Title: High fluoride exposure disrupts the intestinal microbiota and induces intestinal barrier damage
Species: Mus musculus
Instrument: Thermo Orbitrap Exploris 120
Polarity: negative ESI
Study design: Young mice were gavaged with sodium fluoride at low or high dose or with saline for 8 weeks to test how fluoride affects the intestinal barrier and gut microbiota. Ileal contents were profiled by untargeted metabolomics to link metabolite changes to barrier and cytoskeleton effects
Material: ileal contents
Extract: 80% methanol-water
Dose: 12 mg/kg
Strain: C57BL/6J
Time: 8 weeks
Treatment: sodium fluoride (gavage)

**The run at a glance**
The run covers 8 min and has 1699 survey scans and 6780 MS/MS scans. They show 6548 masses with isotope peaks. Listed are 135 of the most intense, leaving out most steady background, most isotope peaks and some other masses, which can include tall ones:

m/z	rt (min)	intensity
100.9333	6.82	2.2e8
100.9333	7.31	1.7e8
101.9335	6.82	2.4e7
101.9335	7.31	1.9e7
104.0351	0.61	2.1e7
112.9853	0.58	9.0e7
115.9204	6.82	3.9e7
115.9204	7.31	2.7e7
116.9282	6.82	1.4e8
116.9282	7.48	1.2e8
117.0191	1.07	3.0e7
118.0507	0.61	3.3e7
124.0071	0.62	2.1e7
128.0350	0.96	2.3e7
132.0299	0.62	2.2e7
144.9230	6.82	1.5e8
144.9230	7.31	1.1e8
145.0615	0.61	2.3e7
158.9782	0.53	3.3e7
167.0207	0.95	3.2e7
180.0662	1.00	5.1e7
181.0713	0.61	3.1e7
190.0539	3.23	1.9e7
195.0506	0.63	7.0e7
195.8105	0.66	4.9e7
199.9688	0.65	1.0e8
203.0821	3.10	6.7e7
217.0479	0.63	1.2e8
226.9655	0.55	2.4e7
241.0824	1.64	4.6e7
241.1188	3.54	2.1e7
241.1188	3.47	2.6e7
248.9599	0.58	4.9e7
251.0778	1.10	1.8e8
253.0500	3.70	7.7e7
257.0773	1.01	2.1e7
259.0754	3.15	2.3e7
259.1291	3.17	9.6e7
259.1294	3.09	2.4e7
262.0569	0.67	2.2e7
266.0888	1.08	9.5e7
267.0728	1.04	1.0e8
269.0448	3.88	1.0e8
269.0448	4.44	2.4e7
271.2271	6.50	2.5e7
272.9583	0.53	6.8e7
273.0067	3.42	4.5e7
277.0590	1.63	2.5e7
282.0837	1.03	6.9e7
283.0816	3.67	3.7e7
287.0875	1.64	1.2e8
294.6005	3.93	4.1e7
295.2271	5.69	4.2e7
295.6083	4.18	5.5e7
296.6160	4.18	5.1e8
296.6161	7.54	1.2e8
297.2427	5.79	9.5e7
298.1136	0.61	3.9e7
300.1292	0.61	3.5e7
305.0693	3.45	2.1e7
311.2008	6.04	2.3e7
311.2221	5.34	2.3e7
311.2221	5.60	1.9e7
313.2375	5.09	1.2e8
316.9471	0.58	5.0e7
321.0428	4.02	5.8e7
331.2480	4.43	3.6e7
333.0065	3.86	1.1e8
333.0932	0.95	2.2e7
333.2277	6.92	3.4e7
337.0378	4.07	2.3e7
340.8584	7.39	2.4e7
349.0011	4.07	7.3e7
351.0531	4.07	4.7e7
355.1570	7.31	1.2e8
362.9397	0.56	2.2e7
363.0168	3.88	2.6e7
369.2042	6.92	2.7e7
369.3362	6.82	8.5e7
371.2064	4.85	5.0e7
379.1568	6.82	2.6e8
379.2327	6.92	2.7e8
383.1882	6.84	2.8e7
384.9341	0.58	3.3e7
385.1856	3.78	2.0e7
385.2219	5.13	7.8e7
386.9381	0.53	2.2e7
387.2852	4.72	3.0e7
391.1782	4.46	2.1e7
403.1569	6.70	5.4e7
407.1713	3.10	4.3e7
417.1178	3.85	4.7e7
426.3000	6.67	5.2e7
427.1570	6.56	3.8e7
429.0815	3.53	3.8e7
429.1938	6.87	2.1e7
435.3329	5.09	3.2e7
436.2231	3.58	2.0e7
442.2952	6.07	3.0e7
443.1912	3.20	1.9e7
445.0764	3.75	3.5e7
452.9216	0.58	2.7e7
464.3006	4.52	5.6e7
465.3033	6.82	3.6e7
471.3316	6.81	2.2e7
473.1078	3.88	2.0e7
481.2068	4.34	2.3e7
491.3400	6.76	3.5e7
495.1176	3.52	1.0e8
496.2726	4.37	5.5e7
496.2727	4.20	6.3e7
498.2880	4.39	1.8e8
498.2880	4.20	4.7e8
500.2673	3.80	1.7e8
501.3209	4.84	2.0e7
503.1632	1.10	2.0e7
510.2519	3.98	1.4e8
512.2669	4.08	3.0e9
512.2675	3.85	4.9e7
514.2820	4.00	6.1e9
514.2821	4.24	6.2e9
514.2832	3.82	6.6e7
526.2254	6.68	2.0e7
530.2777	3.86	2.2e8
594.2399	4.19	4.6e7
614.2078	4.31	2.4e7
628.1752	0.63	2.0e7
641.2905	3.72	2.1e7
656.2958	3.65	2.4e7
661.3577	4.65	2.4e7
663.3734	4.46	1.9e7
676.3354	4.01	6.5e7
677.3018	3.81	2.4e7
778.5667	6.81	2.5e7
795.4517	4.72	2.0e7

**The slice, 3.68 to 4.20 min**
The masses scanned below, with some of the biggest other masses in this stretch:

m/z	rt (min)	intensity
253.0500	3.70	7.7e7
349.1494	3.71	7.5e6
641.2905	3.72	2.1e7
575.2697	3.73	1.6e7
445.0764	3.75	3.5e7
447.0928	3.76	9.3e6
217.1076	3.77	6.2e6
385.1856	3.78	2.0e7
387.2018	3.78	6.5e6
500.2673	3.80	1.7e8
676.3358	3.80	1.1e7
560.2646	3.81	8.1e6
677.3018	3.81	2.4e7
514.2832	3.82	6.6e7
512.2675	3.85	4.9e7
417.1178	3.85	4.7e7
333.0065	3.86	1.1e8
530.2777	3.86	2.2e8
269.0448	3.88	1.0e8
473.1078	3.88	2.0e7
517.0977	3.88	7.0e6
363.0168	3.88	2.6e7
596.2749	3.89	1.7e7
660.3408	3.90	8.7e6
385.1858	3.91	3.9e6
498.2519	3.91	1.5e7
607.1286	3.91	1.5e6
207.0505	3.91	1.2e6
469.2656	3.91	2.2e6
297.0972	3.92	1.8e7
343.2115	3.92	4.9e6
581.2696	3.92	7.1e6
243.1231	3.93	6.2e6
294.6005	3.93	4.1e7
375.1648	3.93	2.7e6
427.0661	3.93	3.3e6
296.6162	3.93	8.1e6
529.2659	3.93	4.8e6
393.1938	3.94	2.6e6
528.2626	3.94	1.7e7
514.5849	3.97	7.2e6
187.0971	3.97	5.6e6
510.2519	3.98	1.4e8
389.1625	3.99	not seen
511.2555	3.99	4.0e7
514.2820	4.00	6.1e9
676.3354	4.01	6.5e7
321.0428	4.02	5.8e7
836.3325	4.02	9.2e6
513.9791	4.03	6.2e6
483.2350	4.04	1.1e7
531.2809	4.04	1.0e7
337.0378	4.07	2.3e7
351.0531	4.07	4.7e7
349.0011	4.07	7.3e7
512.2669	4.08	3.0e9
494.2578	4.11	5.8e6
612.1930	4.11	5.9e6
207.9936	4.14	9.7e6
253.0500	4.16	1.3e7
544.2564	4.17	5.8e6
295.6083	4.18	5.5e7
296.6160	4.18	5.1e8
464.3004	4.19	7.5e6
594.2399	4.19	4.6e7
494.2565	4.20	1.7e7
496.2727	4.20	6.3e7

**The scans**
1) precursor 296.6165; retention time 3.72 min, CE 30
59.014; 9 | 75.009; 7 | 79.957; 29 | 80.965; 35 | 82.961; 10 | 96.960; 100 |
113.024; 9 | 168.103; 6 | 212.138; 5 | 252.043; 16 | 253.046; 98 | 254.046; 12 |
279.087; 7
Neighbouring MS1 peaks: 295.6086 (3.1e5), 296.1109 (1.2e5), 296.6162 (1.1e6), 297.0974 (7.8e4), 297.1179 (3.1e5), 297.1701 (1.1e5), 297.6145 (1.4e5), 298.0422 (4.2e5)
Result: Likely inorganic or metal-containing ion. A better scan would help confirm this.

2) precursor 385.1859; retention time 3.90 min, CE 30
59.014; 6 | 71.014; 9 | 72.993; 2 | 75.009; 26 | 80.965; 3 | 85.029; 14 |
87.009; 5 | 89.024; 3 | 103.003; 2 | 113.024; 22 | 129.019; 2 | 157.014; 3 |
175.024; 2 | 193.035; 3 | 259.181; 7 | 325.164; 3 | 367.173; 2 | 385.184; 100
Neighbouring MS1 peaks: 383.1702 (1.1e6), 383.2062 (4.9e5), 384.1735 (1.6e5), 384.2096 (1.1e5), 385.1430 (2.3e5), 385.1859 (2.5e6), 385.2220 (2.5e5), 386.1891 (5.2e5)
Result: Composition C19H29O8-; not identified further.
Annotated peaks:
385.184 = C19H29O8- (precursor)
193.035 = C6H9O7-
175.024 = C6H7O6-
157.014 = C6H5O5-
129.019 = C5H5O4-
113.024 = C5H5O3-
103.003 = C3H3O4-
89.024 = C3H5O3-
87.009 = C3H3O3-
85.029 = C4H5O2-
75.009 = C2H3O3-
72.993 = C2HO3-
71.014 = C3H3O2-
59.014 = C2H3O2-

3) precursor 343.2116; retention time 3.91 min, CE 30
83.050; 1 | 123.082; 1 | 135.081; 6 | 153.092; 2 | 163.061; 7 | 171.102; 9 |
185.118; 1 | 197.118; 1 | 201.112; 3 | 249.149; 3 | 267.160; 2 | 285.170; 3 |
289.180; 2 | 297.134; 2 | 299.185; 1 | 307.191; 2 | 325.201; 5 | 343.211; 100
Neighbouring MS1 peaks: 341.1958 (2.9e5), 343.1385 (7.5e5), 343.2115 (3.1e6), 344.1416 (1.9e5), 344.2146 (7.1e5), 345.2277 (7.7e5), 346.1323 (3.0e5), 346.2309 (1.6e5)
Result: Composition C18H31O6-; not identified further.
Annotated peaks:
343.211 = C18H31O6- (precursor)
325.201 = C18H29O5- (loss of H2O)
307.191 = C18H27O4- (loss of 2 H2O)
299.185 = C16H27O5- (loss of C2H4O)
289.180 = C18H25O3- (loss of 3 H2O)
285.170 = C15H25O5- (loss of C3H6O)
267.160 = C15H23O4- (loss of C3H8O2)
249.149 = C15H21O3-
201.112 = C10H17O4-
197.118 = C11H17O3-
185.118 = C10H17O3-
171.102 = C9H15O3-
163.061 = C6H11O5-
153.092 = C9H13O2-
135.081 = C9H11O-
123.082 = C8H11O-
83.050 = C5H7O-

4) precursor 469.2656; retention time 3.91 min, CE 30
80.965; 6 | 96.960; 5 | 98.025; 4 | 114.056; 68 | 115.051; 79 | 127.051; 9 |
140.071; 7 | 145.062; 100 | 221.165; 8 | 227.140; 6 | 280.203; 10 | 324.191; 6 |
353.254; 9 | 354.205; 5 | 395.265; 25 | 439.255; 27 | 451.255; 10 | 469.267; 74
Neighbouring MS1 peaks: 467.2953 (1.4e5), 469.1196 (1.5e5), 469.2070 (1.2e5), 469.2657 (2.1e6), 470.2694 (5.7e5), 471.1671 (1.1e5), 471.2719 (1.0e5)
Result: Ion C22H37N4O7-, likely [M-H]- of C22H38N4O7; structure open.
Annotated peaks:
469.267 = C22H37N4O7- (precursor)
451.255 = C22H35N4O6- (loss of H2O)
439.255 = C21H35N4O6- (loss of CH2O)
395.265 = C20H35N4O4- (loss of C2H2O3)
324.191 = C16H26N3O4-
280.203 = C15H26N3O2-
227.140 = C11H19N2O3-
221.165 = C13H21N2O-
145.062 = C5H9N2O3-
140.071 = C7H10NO2-
127.051 = C5H7N2O2-
115.051 = C4H7N2O2-
114.056 = C5H8NO2-

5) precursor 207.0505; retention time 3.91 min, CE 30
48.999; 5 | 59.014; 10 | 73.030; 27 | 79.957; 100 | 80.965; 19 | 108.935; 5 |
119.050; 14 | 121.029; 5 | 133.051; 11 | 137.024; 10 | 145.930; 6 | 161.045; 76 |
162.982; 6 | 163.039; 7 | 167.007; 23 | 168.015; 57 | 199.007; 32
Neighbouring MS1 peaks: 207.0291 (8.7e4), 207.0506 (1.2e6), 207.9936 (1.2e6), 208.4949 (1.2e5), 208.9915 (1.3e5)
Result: Composition C7H11O7-; not identified further. Much of the strong signal is not assigned to this ion.

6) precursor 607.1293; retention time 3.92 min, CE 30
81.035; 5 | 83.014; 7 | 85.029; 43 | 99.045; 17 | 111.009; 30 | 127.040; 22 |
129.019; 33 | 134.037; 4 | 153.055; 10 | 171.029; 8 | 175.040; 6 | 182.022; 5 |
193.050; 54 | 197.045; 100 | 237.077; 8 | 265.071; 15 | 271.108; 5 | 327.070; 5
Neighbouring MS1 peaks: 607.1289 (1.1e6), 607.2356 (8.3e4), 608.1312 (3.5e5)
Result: Ion C27H27O16-, likely [M-H]- of C27H28O16; structure open.
Annotated peaks:
265.071 = C13H13O6-
237.077 = C12H13O5-
197.045 = C9H9O5-
193.050 = C10H9O4-
175.040 = C10H7O3-
171.029 = C7H7O5-
153.055 = C8H9O3-
129.019 = C5H5O4-
127.040 = C6H7O3-
111.009 = C5H3O3-
99.045 = C5H7O2-
85.029 = C4H5O2-
83.014 = C4H3O2-
81.035 = C5H5O-

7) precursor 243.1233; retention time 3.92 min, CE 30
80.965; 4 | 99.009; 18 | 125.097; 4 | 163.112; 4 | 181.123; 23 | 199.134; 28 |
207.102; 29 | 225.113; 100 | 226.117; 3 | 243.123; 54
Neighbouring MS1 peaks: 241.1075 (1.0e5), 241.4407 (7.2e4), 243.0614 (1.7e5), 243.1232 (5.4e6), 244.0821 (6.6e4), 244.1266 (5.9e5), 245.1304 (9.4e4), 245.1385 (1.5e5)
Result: 4-Oxododecanedioic acid, C12H20O5, [M-H]-, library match (level 2). SMILES O=C(O)CCCCCCCC(=O)CCC(=O)O. Class: Keto acids and derivatives.
Annotated peaks:
243.123 = C12H19O5- (precursor)
225.113 = C12H17O4- (loss of H2O)
207.102 = C12H15O3- (loss of 2 H2O)
199.134 = C11H19O3- (loss of CO2)
181.123 = C11H17O2- (loss of CH2O3)
163.112 = C11H15O- (loss of CH4O4)
125.097 = C8H13O-
99.009 = C4H3O3-

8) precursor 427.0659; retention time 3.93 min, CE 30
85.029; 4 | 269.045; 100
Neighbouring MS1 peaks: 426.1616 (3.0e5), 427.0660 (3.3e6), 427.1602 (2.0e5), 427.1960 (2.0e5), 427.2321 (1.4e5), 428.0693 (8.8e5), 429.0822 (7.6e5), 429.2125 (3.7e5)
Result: Ion C21H15O10-, likely [M-H]- of C21H16O10; structure open.
Annotated peaks:
269.045 = C15H9O5-
85.029 = C4H5O2-

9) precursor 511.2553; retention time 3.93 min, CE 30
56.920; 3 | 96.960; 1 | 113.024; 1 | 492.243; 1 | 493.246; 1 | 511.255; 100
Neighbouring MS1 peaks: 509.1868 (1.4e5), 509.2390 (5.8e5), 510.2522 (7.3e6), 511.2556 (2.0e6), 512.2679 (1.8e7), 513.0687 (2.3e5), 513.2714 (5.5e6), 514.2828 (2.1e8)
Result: Precursor loses H2O to 493.246. Low-mass fragments fit 113.024 C5H5O3-.

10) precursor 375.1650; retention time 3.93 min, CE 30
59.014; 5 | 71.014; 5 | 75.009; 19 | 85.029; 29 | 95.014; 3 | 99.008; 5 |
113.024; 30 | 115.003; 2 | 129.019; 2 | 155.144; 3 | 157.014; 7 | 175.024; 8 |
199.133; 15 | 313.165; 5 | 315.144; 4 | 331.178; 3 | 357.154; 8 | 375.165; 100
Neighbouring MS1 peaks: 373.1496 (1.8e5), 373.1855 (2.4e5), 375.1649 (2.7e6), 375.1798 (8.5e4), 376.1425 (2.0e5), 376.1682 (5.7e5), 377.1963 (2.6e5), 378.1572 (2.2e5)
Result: Composition C17H27O9-; not identified further.
Annotated peaks:
375.165 = C17H27O9- (precursor)
357.154 = C17H25O8- (loss of H2O)
315.144 = C15H23O7- (loss of C2H4O2)
313.165 = C16H25O6- (loss of CH2O3)
199.133 = C11H19O3-
175.024 = C6H7O6-
157.014 = C6H5O5-
155.144 = C10H19O-
129.019 = C5H5O4-
115.003 = C4H3O4-
113.024 = C5H5O3-
99.008 = C4H3O3-
95.014 = C5H3O2-
85.029 = C4H5O2-
75.009 = C2H3O3-
71.014 = C3H3O2-
59.014 = C2H3O2-

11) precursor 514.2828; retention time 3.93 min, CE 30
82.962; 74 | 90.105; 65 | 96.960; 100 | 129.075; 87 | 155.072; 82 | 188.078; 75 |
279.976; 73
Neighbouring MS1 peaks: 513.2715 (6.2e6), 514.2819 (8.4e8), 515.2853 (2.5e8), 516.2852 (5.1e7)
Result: Ion formula probably C26H44NO7S-. A better scan would help confirm this. Much of the strong signal is not assigned to this ion.

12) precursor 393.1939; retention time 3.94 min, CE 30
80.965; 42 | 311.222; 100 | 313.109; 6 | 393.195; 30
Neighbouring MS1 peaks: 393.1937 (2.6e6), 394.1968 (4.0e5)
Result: Composition C18H33O7S-; not identified further.
Annotated peaks:
393.195 = C18H33O7S- (precursor)
311.222 = C18H31O4- (loss of H2O3S)
80.965 = HO3S-

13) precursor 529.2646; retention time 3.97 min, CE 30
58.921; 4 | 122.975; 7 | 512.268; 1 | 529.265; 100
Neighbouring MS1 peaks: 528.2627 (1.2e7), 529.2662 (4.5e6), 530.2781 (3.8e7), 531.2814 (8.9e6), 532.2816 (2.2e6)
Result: Composition C26H41O11-; not identified further. This ion alone may not settle the call.

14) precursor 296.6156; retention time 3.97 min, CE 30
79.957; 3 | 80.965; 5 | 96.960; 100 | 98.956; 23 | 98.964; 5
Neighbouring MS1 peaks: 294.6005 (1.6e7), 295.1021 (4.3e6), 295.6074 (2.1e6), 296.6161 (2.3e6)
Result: Likely multiply charged ion. This ion alone may not settle the call.

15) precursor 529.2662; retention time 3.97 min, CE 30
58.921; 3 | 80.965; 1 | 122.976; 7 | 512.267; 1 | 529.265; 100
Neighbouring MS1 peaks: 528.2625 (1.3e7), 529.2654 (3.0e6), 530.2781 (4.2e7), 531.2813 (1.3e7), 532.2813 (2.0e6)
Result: Ion formula probably C26H42NO8S-. What was isolated is the M+1 isotope of that ion.

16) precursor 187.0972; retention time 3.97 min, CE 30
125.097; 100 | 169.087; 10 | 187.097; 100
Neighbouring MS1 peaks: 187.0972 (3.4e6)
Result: Ion C9H15O4-, likely [M-H]- of C9H16O4; structure open. Class: Fatty Acyls.
Ranked candidates for C9H16O4 [M-H]-:
Azelaic acid, O=C(O)CCCCCCCC(=O)O, p=0.36
other, p=0.64
Annotated peaks:
187.097 = C9H15O4- (precursor)
169.087 = C9H13O3- (loss of H2O)
125.097 = C8H13O- (loss of CH2O3)

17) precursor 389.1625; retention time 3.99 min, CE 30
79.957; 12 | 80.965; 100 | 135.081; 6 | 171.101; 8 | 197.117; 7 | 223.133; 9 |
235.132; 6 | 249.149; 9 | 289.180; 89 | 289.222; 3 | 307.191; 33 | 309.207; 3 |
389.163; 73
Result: Composition C18H29O7S-; not identified further.
Annotated peaks:
389.163 = C18H29O7S- (precursor)
307.191 = C18H27O4- (loss of H2O3S)
289.180 = C18H25O3-
249.149 = C15H21O3-
223.133 = C13H19O3-
197.117 = C11H17O3-
171.101 = C9H15O3-
135.081 = C9H11O-
80.965 = HO3S-

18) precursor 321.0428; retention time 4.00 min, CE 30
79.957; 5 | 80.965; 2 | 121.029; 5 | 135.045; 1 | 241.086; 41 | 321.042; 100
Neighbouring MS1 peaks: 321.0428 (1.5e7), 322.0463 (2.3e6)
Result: Ion C15H13O6S-, likely [M-H]- of C15H14O6S; structure open.
Ranked candidates for C15H14O6S [M-H]-:
O=S(=O)(O)Oc1ccc(C2COc3cc(O)ccc3C2)cc1, p=0.44
O=S(=O)(O)Oc1ccc2c(c1)OCC(c1ccc(O)cc1)C2 (in silico), p=0.03
other, p=0.53
Annotated peaks:
321.042 = C15H13O6S- (precursor)
241.086 = C15H13O3- (loss of SO3)
121.029 = C7H5O2-
80.965 = HO3S-

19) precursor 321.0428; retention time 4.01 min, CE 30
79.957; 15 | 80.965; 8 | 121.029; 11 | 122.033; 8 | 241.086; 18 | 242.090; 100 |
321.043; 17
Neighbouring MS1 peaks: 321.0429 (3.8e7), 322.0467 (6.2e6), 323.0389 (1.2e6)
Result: Ion C15H13O6S-, likely [M-H]- of C15H14O6S; structure open. Much of the strong signal is not assigned to this ion.

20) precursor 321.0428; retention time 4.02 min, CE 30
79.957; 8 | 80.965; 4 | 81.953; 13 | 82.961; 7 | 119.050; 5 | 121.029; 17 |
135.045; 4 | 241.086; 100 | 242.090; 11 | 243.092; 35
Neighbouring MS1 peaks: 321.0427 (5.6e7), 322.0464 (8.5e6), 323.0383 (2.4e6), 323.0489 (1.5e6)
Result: Ion C15H13O6S-, likely [M-H]- of C15H14O6S; structure open.
Ranked candidates for C15H14O6S [M-H]-:
O=S(=O)(O)Oc1ccc(C2COc3cc(O)ccc3C2)cc1, p=0.42
O=S(=O)(O)Oc1ccc2c(c1)OCC(c1ccc(O)cc1)C2 (in silico), p=0.04
other, p=0.54
Annotated peaks:
241.086 = C15H13O3- (loss of SO3)
121.029 = C7H5O2-
119.050 = C8H7O-

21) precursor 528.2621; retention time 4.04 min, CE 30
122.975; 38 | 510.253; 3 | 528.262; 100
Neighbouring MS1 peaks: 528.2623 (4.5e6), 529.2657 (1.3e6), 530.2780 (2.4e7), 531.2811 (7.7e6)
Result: Ion formula probably C26H42NO8S-. A better scan would help confirm this.
Ranked candidates for C26H43NO8S [M-H]-:
CC(C=CC(=O)NCCS(=O)(=O)O)C1CCC2C3C(O)C(O)C4CC(O)CCC4(C)C3CC(O)C12C, p=0.19
CC(CCC(=O)NCCS(=O)(=O)O)C1CCC2C3C(O)C(O)C4CC(=O)CCC4(C)C3CC(O)C12C, p=0.03
other, p=0.78
Annotated peaks:
528.262 = C26H42NO8S- (precursor)
510.253 = C26H40NO7S- (loss of H2O)
122.975 = C2H3O4S-

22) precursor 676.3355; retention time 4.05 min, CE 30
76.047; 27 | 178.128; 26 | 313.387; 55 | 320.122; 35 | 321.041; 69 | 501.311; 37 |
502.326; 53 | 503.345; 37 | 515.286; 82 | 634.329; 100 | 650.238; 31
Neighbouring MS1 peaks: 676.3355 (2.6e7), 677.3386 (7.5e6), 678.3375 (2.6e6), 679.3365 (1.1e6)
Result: C31H44F2N9O6- fits the precursor's mass; [M-H]- of C31H45F2N9O6. Structure not assigned.
Annotated peaks:
515.286 = C27H39N4O6-
503.345 = C25H43N8O3-

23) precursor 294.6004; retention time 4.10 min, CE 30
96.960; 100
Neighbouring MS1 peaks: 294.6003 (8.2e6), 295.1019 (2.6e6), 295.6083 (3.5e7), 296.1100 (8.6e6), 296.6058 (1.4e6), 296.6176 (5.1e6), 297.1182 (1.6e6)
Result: Likely inorganic or metal-containing ion. A better scan would help confirm this.

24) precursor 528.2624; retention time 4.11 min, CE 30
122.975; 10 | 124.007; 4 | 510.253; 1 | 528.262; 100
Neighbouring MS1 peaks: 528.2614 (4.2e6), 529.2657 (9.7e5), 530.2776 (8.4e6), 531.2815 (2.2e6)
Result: Ion formula probably C26H42NO8S-. Class: Steroids and steroid derivatives.
Annotated peaks:
528.262 = C26H42NO8S- (precursor)
510.253 = C26H40NO7S- (loss of H2O)
124.007 = C2H6NO3S-
122.975 = C2H3O4S-

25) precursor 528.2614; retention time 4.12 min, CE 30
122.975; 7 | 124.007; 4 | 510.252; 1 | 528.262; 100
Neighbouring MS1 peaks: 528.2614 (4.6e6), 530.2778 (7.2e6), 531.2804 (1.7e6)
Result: Ion formula probably C26H42NO8S-. Class: Steroids and steroid derivatives.
Annotated peaks:
528.262 = C26H42NO8S- (precursor)
510.252 = C26H40NO7S- (loss of H2O)
124.007 = C2H6NO3S-
122.975 = C2H3O4S-

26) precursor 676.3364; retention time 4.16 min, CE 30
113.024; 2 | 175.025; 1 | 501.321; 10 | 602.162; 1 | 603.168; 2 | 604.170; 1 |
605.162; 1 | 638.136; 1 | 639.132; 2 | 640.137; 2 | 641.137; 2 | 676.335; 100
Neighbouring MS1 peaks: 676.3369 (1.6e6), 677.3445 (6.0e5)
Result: Low-mass fragments fit 113.024 C5H5O3-. Candidate ion formulas, none certain: C32H56NO10P2-, score 0.21.

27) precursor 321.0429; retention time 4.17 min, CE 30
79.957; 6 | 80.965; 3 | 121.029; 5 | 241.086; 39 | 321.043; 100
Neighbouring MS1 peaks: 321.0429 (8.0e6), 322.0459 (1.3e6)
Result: Ion C15H13O6S-, likely [M-H]- of C15H14O6S; structure open.
Ranked candidates for C15H14O6S [M-H]-:
O=S(=O)(O)Oc1ccc(C2COc3cc(O)ccc3C2)cc1, p=0.44
O=S(=O)(O)Oc1ccc2c(c1)OCC(c1ccc(O)cc1)C2 (in silico), p=0.03
other, p=0.53
Annotated peaks:
321.043 = C15H13O6S- (precursor)
241.086 = C15H13O3- (loss of SO3)
121.029 = C7H5O2-
80.965 = HO3S-

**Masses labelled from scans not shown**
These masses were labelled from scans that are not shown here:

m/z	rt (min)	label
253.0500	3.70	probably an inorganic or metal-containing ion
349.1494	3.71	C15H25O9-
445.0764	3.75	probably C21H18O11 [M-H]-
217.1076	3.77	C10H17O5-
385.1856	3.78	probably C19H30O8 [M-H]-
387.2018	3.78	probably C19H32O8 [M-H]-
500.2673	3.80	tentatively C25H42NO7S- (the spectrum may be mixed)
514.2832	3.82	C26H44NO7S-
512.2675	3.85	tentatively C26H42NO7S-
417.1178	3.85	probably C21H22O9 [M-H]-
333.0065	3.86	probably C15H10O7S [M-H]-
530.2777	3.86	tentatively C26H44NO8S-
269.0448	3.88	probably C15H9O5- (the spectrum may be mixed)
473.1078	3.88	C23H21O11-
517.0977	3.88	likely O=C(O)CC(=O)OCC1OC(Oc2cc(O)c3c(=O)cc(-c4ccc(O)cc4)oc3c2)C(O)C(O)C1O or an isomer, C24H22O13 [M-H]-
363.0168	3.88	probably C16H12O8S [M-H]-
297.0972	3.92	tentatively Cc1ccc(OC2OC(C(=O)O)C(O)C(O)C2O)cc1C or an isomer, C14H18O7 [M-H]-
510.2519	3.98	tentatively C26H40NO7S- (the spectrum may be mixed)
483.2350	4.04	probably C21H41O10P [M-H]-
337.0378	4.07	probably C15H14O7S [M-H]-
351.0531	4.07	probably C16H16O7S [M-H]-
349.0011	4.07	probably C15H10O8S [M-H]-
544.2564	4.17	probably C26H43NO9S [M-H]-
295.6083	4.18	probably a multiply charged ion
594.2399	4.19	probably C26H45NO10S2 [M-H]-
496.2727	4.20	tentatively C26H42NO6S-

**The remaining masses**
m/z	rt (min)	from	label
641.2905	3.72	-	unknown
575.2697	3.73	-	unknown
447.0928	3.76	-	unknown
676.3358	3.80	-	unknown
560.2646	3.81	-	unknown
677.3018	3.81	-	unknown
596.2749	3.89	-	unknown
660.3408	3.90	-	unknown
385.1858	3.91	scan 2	C19H29O8-
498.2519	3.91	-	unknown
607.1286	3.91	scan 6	probably C27H28O16 [M-H]-
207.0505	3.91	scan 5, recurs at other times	probably C7H11O7- (the spectrum may be mixed) (perhaps background, or a peak's tail)
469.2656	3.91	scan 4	probably C22H38N4O7 [M-H]-
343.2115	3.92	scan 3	C18H31O6-
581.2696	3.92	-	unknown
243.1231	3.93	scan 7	putatively 4-Oxododecanedioic acid, C12H20O5 [M-H]-
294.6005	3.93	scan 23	probably an inorganic or metal-containing ion
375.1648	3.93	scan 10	C17H27O9-
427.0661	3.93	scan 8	probably C21H16O10 [M-H]-
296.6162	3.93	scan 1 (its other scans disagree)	probably an inorganic or metal-containing ion
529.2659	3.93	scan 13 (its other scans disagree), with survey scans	probably an isotope peak of 528.2626, and not the ion that its scan alone suggests
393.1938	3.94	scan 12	C18H33O7S-
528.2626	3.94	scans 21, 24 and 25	tentatively C26H42NO8S-
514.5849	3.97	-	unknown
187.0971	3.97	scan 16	probably C9H16O4 [M-H]-
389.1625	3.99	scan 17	C18H29O7S- (not in the survey scan, so doubtful)
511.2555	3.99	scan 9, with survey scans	probably an isotope peak of 510.2519
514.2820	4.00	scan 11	tentatively C26H44NO7S- (the spectrum may be mixed)
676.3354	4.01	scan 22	probably C31H45F2N9O6 [M-H]-
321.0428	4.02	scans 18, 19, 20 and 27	probably C15H14O6S [M-H]-
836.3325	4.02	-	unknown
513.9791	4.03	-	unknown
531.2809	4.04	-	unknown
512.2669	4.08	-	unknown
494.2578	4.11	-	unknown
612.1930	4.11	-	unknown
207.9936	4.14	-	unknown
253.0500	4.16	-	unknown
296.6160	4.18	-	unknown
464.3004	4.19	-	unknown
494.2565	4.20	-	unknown